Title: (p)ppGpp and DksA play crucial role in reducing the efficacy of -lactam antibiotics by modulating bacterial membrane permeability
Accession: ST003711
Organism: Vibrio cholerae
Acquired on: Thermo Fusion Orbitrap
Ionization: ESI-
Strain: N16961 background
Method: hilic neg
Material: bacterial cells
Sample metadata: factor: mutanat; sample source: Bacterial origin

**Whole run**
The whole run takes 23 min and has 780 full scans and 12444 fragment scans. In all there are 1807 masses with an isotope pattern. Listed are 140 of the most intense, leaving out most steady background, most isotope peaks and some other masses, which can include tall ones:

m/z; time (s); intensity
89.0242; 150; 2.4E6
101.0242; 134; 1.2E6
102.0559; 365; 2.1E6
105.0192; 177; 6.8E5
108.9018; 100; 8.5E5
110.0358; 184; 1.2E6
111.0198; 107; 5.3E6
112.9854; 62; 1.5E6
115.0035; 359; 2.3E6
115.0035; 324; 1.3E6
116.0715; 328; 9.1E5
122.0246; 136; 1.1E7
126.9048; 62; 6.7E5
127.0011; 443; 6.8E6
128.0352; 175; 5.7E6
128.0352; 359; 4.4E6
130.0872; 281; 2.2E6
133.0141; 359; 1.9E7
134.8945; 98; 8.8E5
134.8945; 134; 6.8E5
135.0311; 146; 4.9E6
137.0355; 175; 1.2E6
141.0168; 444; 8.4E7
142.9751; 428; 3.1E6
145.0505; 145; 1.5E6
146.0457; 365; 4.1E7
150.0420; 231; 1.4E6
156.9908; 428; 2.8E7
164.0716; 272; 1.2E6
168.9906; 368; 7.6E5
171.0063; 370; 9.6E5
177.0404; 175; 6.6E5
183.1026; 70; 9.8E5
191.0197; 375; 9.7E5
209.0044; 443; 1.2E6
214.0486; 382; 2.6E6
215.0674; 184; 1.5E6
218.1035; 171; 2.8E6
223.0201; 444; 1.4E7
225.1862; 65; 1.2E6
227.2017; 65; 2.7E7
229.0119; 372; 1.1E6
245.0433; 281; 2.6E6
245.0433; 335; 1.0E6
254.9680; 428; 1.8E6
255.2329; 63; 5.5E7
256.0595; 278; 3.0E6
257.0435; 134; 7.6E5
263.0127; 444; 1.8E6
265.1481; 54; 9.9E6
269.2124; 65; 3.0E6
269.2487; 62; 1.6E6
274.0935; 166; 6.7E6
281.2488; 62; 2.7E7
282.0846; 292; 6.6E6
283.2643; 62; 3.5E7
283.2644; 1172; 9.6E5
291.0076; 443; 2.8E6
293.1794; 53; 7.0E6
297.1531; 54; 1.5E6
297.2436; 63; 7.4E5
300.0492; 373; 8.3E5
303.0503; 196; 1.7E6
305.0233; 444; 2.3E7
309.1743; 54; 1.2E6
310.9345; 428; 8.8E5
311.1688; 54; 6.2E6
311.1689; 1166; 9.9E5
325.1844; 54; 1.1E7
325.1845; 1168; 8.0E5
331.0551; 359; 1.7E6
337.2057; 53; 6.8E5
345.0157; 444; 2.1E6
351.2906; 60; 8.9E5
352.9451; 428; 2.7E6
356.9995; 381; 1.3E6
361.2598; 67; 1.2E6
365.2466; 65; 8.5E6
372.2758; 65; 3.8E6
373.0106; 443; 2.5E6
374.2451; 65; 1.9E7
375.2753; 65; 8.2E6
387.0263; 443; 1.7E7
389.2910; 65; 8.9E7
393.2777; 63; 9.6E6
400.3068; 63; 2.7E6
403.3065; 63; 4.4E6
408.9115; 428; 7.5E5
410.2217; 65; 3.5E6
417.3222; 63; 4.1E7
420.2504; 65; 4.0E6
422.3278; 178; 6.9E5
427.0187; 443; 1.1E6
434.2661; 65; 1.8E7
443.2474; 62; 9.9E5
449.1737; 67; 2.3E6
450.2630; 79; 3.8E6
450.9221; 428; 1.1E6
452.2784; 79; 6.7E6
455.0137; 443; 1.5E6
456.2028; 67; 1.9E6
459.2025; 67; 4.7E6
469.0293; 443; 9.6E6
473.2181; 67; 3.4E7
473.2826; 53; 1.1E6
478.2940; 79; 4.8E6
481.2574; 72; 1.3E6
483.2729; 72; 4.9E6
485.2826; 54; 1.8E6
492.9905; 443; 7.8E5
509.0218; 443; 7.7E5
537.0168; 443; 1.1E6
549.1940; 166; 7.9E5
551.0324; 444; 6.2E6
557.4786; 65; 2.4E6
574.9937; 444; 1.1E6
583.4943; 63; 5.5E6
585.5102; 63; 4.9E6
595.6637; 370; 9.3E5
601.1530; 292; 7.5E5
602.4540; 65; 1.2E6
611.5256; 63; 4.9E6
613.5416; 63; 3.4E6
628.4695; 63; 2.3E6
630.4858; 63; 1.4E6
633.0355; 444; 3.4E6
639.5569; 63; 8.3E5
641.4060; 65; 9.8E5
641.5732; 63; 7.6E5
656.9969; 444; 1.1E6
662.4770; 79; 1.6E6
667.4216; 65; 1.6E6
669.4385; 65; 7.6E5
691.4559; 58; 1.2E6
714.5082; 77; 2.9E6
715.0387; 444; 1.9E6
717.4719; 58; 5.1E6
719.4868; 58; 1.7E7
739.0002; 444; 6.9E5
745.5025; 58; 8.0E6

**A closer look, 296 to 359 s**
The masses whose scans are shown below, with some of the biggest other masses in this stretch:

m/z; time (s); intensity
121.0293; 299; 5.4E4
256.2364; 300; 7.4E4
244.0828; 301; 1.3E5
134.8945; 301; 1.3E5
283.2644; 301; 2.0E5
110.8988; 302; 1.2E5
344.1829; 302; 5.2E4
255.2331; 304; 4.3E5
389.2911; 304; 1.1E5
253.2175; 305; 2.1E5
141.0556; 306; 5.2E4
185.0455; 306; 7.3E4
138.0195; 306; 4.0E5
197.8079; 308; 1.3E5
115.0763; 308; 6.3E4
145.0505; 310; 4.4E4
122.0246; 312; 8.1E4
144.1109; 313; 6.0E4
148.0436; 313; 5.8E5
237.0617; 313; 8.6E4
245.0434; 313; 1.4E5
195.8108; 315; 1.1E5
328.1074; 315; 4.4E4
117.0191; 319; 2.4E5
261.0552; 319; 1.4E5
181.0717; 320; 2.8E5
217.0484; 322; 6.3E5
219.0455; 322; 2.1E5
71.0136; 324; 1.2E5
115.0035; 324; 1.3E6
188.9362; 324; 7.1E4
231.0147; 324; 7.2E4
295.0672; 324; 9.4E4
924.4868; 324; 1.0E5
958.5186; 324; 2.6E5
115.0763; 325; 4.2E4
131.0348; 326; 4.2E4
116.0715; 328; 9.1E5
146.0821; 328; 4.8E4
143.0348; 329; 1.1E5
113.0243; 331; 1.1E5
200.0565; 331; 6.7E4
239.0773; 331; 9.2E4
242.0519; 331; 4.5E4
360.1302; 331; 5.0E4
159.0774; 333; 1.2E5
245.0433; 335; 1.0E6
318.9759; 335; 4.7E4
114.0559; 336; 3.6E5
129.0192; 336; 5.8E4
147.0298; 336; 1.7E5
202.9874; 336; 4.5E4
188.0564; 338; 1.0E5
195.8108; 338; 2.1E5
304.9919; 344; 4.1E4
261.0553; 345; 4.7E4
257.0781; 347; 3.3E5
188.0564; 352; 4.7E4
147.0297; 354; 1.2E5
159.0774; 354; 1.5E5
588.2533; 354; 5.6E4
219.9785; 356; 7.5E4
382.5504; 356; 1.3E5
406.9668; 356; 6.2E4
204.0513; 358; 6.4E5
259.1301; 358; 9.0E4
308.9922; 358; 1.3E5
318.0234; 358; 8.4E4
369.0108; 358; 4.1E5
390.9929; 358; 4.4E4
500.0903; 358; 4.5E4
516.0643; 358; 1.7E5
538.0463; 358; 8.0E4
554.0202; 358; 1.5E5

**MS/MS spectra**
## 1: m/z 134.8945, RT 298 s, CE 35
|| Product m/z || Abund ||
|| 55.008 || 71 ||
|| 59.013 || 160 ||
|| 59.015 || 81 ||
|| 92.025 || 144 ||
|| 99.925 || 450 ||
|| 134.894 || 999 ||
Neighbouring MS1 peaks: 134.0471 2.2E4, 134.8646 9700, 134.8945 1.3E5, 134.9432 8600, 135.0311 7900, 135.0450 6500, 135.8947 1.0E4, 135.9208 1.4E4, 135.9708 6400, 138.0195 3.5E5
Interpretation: No annotation.

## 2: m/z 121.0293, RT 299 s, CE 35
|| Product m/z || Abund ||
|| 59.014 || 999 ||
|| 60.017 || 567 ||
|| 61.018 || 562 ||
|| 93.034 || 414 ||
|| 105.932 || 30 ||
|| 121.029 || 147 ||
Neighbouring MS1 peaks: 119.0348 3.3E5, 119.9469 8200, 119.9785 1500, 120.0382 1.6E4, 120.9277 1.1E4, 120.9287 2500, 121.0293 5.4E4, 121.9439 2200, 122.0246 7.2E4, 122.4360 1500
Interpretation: Likely formula C7H6O2 ([M-H]-, ion C7H5O2-).

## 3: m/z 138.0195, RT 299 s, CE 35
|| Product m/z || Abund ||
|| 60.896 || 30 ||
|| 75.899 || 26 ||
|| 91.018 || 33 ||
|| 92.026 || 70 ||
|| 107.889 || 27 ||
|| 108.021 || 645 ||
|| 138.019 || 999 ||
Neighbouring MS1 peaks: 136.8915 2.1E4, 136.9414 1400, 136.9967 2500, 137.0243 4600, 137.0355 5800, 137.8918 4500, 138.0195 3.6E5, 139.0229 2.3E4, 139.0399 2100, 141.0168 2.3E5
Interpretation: Likely formula C6H5NO3 ([M-H]-, ion C6H4NO3-).

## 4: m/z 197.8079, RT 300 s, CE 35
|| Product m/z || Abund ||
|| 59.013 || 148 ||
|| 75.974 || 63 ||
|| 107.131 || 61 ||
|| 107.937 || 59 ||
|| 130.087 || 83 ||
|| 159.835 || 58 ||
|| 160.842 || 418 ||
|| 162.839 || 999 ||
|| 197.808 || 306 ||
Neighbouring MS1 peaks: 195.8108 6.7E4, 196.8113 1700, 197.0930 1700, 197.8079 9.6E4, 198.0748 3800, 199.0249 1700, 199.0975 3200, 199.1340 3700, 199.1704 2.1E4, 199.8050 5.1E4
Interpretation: Likely inorganic or metal-containing ion.

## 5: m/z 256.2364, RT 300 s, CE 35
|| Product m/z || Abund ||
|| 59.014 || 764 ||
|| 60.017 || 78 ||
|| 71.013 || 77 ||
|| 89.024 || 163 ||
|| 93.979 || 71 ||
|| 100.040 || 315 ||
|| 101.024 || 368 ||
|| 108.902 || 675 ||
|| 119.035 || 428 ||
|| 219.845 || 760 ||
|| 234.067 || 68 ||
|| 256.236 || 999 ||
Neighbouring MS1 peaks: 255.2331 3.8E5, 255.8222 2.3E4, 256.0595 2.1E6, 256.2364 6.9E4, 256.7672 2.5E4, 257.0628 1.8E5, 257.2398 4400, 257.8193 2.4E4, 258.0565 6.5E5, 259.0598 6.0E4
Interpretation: Composition C16H31O2-; not identified further. The selected precursor is its M+1 isotope peak. The spectrum may be mixed.

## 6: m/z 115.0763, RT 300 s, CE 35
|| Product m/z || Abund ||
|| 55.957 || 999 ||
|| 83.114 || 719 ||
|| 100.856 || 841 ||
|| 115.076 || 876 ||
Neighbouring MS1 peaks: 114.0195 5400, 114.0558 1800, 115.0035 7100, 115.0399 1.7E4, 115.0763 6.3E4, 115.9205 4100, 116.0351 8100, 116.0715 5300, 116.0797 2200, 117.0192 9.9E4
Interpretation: Tentative composition C6H11O2-. A better scan would help confirm this. Much of the strong signal is not assigned to this ion.

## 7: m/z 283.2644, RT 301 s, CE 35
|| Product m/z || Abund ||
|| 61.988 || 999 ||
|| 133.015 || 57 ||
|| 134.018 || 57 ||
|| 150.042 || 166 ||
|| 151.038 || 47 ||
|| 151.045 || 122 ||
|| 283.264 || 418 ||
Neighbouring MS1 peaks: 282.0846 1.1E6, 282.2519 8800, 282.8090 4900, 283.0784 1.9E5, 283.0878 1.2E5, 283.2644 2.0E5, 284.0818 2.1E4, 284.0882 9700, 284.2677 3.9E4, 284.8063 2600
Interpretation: Composition C18H35O2-; not identified further. Much of the strong signal is not assigned to this ion. The spectrum may be mixed.

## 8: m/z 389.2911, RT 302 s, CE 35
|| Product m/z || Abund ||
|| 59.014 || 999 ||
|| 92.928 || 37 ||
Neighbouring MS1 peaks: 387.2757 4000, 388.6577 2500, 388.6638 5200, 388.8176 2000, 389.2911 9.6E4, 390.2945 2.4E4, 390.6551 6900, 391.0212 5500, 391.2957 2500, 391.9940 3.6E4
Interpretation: Composition C21H41O6-; not identified further. A better scan would help confirm this.
Peak assignments: 59.014: C2H3O2-

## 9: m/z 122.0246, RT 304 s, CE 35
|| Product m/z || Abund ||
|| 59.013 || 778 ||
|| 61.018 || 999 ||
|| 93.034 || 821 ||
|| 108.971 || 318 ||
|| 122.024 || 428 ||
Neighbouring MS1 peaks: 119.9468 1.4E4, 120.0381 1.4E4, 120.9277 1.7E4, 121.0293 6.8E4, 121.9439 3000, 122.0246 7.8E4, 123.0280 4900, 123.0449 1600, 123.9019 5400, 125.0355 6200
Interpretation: Tentative composition C6H4NO2-. A better scan would help confirm this.

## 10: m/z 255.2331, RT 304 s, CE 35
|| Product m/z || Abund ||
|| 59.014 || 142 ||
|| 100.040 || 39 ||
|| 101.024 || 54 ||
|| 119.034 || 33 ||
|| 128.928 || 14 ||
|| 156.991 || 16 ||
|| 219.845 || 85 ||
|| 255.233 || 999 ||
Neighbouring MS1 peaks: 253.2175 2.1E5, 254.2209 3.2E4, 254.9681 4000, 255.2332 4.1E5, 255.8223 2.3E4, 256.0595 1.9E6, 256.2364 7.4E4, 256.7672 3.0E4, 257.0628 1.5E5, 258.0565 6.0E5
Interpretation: Likely formula C16H32O2 ([M-H]-, ion C16H31O2-).

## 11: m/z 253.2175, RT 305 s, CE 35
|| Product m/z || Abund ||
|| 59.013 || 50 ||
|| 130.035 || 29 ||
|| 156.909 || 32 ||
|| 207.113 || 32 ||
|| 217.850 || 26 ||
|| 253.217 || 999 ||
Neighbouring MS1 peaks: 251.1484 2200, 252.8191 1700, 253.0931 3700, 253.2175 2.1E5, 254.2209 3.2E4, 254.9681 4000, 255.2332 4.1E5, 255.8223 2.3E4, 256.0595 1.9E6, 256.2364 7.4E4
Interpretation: Tentative composition C16H29O2-.

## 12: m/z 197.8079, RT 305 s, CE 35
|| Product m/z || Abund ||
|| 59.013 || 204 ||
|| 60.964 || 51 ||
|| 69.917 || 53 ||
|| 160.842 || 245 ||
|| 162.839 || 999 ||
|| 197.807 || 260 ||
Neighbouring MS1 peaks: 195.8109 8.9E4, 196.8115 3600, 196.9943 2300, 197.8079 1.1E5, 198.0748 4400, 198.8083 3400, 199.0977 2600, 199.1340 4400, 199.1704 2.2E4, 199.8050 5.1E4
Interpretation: Likely inorganic or metal-containing ion.

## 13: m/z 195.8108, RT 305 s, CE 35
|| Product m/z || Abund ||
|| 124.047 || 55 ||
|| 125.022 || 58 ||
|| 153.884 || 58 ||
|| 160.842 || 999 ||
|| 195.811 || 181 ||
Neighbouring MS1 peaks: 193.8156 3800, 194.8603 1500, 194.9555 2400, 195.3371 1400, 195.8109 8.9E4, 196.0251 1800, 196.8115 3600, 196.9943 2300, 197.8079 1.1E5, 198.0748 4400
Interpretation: Likely inorganic or metal-containing ion.

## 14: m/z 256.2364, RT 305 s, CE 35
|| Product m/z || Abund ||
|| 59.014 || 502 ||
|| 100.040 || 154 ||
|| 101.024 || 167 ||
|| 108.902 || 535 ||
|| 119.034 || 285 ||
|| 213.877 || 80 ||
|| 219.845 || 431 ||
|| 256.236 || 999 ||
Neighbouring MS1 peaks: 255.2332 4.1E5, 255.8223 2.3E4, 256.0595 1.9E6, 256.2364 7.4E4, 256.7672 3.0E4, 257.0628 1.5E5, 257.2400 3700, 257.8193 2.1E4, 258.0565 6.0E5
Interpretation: Composition C16H31O2-; not identified further. The selected precursor is its M+1 isotope peak. The spectrum may be mixed.

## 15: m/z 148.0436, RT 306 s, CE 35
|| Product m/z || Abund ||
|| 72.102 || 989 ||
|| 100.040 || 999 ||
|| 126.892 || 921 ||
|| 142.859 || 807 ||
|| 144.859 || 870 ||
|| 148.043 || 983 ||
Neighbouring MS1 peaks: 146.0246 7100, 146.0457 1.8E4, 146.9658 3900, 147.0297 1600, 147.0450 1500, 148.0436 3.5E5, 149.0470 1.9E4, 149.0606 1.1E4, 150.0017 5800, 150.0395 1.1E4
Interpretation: Likely formula C5H11NO2S ([M-H]-, ion C5H10NO2S-). Much of the strong signal is not assigned to this ion.

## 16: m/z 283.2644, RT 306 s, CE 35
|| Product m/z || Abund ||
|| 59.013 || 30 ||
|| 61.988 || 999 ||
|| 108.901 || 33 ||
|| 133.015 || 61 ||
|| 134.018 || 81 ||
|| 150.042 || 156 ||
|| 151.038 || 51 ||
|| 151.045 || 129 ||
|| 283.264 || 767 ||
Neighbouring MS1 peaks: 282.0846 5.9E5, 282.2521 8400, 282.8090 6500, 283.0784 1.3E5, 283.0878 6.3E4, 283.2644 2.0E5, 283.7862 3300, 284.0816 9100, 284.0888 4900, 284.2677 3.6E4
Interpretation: Composition C18H35O2-; not identified further. Much of the strong signal is not assigned to this ion. The spectrum may be mixed.

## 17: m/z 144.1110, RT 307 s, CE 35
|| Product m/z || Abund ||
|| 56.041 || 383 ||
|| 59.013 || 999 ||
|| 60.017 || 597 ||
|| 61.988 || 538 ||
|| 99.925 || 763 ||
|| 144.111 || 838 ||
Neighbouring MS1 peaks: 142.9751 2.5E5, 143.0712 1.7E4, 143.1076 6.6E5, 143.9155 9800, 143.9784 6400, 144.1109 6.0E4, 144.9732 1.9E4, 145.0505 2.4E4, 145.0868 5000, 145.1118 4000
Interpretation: Composition C8H15O2-; not identified further. The selected precursor is its M+1 isotope peak.

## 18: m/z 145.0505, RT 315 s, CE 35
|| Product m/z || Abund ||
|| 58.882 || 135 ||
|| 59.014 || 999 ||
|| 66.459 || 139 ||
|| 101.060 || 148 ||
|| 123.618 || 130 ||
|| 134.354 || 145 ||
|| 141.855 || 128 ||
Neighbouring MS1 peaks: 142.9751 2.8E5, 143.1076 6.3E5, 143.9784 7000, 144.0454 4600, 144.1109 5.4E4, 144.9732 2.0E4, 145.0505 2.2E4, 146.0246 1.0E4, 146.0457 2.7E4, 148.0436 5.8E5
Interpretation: Composition C6H9O4-; not identified further. The spectrum may be mixed.
Peak assignments: 101.060: C5H9O2-; 59.014: C2H3O2-

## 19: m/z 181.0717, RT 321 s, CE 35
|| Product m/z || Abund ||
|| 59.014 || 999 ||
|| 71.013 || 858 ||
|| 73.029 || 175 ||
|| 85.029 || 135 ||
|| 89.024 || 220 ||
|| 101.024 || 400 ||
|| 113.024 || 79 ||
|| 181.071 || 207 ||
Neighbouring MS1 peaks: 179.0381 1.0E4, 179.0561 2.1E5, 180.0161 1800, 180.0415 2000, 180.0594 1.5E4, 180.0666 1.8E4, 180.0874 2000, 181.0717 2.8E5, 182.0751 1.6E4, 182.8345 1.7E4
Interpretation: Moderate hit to Mannitol, C(O)(CO)C(O)C(O)C(O)CO; C6H14O6 as [M-H]-. The formula is firmer than the structure. Class: Organic oxygen compounds > Organooxygen compounds.
Peak assignments: 181.071: C6H13O6- precursor; 113.024: C5H5O3-; 101.024: C4H5O3-; 89.024: C3H5O3-; 85.029: C4H5O2-; 73.029: C3H5O2-; 71.013: C3H3O2-; 59.014: C2H3O2-

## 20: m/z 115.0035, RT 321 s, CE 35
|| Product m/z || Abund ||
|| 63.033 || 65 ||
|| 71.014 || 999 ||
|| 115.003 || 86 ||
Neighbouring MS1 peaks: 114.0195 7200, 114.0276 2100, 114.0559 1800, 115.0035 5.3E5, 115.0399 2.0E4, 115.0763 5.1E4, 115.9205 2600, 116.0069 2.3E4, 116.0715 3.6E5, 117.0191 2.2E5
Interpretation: Composition C4H3O4-; not identified further. Possibly formed in the source.
Peak assignments: 115.003: C4H3O4- precursor; 71.014: C3H3O2-

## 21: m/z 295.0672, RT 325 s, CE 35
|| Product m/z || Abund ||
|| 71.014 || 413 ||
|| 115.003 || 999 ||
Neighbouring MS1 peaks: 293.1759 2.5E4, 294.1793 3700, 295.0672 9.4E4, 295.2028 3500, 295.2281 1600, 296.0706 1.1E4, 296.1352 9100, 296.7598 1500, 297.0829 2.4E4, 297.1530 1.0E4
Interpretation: Likely formula C10H16O10 ([M-H]-, ion C10H15O10-).
Chance of each structure for C10H16O10 [M-H]-: O=C(O)C=CC(=O)OC(O)C(O)C(O)C(O)C(O)CO (0.14); Malic acid-1-O-glucopyranoside, O=C(O)CC(OC1OC(CO)C(O)C(O)C1O)C(=O)O (0.07); O=CC(OC(=O)C(O)CC(=O)O)C(O)C(O)C(O)CO (0.03); something else (0.76)
Peak assignments: 115.003: C4H3O4-; 71.014: C3H3O2-

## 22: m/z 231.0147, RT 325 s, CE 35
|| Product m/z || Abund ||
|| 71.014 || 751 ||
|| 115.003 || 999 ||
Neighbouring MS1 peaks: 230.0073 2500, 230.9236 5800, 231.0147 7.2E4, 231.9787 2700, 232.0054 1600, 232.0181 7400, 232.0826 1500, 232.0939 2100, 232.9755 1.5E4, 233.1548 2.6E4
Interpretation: Composition C8H7O8-; not identified further.
Peak assignments: 115.003: C4H3O4-; 71.014: C3H3O2-

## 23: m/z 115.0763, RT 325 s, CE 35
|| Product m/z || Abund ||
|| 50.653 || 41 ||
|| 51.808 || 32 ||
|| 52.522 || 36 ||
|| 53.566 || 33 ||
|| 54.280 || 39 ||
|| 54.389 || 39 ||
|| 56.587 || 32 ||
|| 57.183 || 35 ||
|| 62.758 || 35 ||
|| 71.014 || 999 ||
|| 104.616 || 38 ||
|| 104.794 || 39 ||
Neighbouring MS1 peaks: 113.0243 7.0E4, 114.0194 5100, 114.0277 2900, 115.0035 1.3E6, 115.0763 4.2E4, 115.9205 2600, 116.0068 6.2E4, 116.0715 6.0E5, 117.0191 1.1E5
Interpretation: Composition C6H11O2-; not identified further. A better scan would help confirm this. The spectrum may be mixed.
Peak assignments: 71.014: C3H3O2-

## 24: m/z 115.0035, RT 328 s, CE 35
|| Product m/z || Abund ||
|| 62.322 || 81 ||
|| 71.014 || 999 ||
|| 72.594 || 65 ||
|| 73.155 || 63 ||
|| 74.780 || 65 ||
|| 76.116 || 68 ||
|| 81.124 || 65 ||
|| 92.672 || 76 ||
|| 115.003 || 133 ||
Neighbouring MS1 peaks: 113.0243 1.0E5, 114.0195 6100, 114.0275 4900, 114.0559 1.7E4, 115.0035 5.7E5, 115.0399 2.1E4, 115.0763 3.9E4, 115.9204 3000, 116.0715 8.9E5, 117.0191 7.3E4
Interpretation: Composition C4H3O4-; not identified further. Possibly formed in the source.
Peak assignments: 115.003: C4H3O4- precursor; 71.014: C3H3O2-

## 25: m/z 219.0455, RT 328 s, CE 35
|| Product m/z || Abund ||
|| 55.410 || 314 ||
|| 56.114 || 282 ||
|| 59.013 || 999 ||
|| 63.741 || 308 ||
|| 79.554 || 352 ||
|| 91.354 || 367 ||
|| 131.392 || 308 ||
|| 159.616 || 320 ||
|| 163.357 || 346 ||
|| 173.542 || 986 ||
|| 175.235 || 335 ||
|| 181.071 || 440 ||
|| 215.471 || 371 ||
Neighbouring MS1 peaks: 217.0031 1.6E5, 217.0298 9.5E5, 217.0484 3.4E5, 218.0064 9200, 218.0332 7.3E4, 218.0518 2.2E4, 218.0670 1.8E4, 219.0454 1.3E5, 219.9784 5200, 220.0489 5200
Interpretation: Composition C6H14ClO6-; not identified further. The selected precursor is its M+2 isotope peak.

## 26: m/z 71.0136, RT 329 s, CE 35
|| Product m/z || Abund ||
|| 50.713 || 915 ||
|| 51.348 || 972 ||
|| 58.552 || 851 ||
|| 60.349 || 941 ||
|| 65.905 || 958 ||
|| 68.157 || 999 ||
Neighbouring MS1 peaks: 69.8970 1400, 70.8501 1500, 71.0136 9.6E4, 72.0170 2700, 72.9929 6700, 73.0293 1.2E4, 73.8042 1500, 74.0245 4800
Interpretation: Appears at about the same time as scan 19, which has this ion among its fragments, so it may be a piece formed before the scan. From this scan alone: Tentative composition C3H3O2-. Possibly formed in the source. Much of the strong signal is not assigned to this ion.

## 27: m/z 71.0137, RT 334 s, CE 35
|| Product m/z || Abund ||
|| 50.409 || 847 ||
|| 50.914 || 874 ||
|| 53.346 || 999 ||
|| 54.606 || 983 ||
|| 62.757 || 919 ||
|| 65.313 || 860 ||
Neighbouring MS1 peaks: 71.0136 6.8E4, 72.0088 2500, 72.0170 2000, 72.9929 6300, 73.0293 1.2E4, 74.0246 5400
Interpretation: This mass peaks at the same time as that of scan 19, which has this ion among its fragments, so it may be a piece formed before the scan. From this scan alone: Composition C3H3O2-; not identified further. Possibly formed in the source. Much of the strong signal is not assigned to this ion.

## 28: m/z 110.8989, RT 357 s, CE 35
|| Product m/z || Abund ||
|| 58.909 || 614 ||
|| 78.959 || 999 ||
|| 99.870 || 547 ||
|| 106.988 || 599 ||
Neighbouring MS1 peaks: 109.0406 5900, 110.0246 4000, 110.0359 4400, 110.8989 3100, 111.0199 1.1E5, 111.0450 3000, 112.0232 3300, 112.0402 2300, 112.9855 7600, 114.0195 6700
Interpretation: Likely inorganic or metal-containing ion. The spectrum may be mixed.

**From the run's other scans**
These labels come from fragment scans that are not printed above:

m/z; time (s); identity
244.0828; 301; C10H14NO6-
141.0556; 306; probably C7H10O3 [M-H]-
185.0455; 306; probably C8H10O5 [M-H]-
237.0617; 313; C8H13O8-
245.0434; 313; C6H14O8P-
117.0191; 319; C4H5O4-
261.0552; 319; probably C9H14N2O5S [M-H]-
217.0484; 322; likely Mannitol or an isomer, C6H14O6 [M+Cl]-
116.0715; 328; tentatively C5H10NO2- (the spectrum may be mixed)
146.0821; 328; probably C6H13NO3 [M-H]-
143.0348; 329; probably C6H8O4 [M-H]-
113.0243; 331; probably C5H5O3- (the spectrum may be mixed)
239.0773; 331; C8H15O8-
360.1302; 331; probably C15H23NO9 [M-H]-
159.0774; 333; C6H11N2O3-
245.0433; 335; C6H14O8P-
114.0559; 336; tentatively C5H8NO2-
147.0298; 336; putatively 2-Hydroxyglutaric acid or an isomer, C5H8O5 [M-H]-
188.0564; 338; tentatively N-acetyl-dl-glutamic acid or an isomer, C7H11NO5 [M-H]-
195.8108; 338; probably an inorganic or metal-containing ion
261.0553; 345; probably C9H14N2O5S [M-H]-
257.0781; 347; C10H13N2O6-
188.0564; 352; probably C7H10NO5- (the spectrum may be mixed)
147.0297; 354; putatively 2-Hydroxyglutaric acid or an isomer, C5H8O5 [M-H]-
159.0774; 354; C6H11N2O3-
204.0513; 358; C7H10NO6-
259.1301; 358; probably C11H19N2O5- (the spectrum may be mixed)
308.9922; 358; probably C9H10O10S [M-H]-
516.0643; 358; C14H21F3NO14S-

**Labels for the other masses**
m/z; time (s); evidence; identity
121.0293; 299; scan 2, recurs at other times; probably C7H6O2 [M-H]- (perhaps background, or a peak's tail)
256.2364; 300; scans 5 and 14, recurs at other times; perhaps an isotope peak of C16H31O2- (perhaps background, or a peak's tail)
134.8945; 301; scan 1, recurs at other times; no label (perhaps background, or a peak's tail)
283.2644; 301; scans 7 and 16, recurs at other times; probably C18H35O2- (the spectrum may be mixed) (perhaps background, or a peak's tail)
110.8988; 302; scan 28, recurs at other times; probably an inorganic or metal-containing ion (perhaps background, or a peak's tail)
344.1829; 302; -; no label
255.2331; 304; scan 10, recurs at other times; probably C16H32O2 [M-H]- (perhaps background, or a peak's tail)
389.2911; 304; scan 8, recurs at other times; probably C21H41O6- (perhaps background, or a peak's tail)
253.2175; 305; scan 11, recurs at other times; tentatively C16H29O2- (perhaps background, or a peak's tail)
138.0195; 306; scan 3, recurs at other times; probably C6H5NO3 [M-H]- (perhaps background, or a peak's tail)
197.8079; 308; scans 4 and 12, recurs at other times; probably an inorganic or metal-containing ion (perhaps background, or a peak's tail)
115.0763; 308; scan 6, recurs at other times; tentatively C6H11O2- (the spectrum may be mixed) (perhaps background, or a peak's tail)
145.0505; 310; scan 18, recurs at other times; C6H9O4- (the spectrum may be mixed) (perhaps background, or a peak's tail)
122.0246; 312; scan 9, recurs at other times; tentatively C6H4NO2- (perhaps background, or a peak's tail)
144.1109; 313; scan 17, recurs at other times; perhaps an isotope peak of C8H15O2- (perhaps background, or a peak's tail)
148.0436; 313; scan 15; probably C5H11NO2S [M-H]- (the spectrum may be mixed)
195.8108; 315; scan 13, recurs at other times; probably an inorganic or metal-containing ion (perhaps background, or a peak's tail)
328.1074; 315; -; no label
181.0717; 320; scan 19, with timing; probably [M-H]- of the molecule that gives 217.0484 (likely Mannitol or an isomer)
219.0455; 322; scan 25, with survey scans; probably an isotope peak of 217.0484
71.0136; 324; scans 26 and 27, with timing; C3H3O2-, probably an in-source fragment of the molecule that gives 295.0672 (C10H16O10)
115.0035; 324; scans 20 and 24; probably C4H3O4-
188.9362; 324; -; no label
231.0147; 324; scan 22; C8H7O8-
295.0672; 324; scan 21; probably C10H16O10 [M-H]-
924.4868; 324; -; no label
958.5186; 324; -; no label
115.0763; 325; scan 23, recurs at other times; probably C6H11O2- (the spectrum may be mixed) (perhaps background, or a peak's tail)
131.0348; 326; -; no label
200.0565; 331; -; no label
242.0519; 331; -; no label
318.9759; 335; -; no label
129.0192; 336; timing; probably [M-H-H2O]- of the molecule that gives 147.0298 (putatively 2-Hydroxyglutaric acid or an isomer)
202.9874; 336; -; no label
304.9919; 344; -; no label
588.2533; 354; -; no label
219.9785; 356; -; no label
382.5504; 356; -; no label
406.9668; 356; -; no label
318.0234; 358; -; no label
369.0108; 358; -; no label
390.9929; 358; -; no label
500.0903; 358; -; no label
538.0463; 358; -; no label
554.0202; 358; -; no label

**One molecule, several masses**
- At 322 s, 2 masses probably come from one molecule, likely Mannitol or an isomer (C6H14O6): 217.0484 [M+Cl]- and 181.0717 [M-H]-.
- At 324 s, 2 masses probably come from one molecule, C10H16O10: 295.0672 [M-H]- and 71.0136 fragment.
- At 336 s, 2 masses probably come from one molecule, putatively 2-Hydroxyglutaric acid or an isomer (C5H8O5): 147.0298 [M-H]- and 129.0192 [M-H-H2O]-.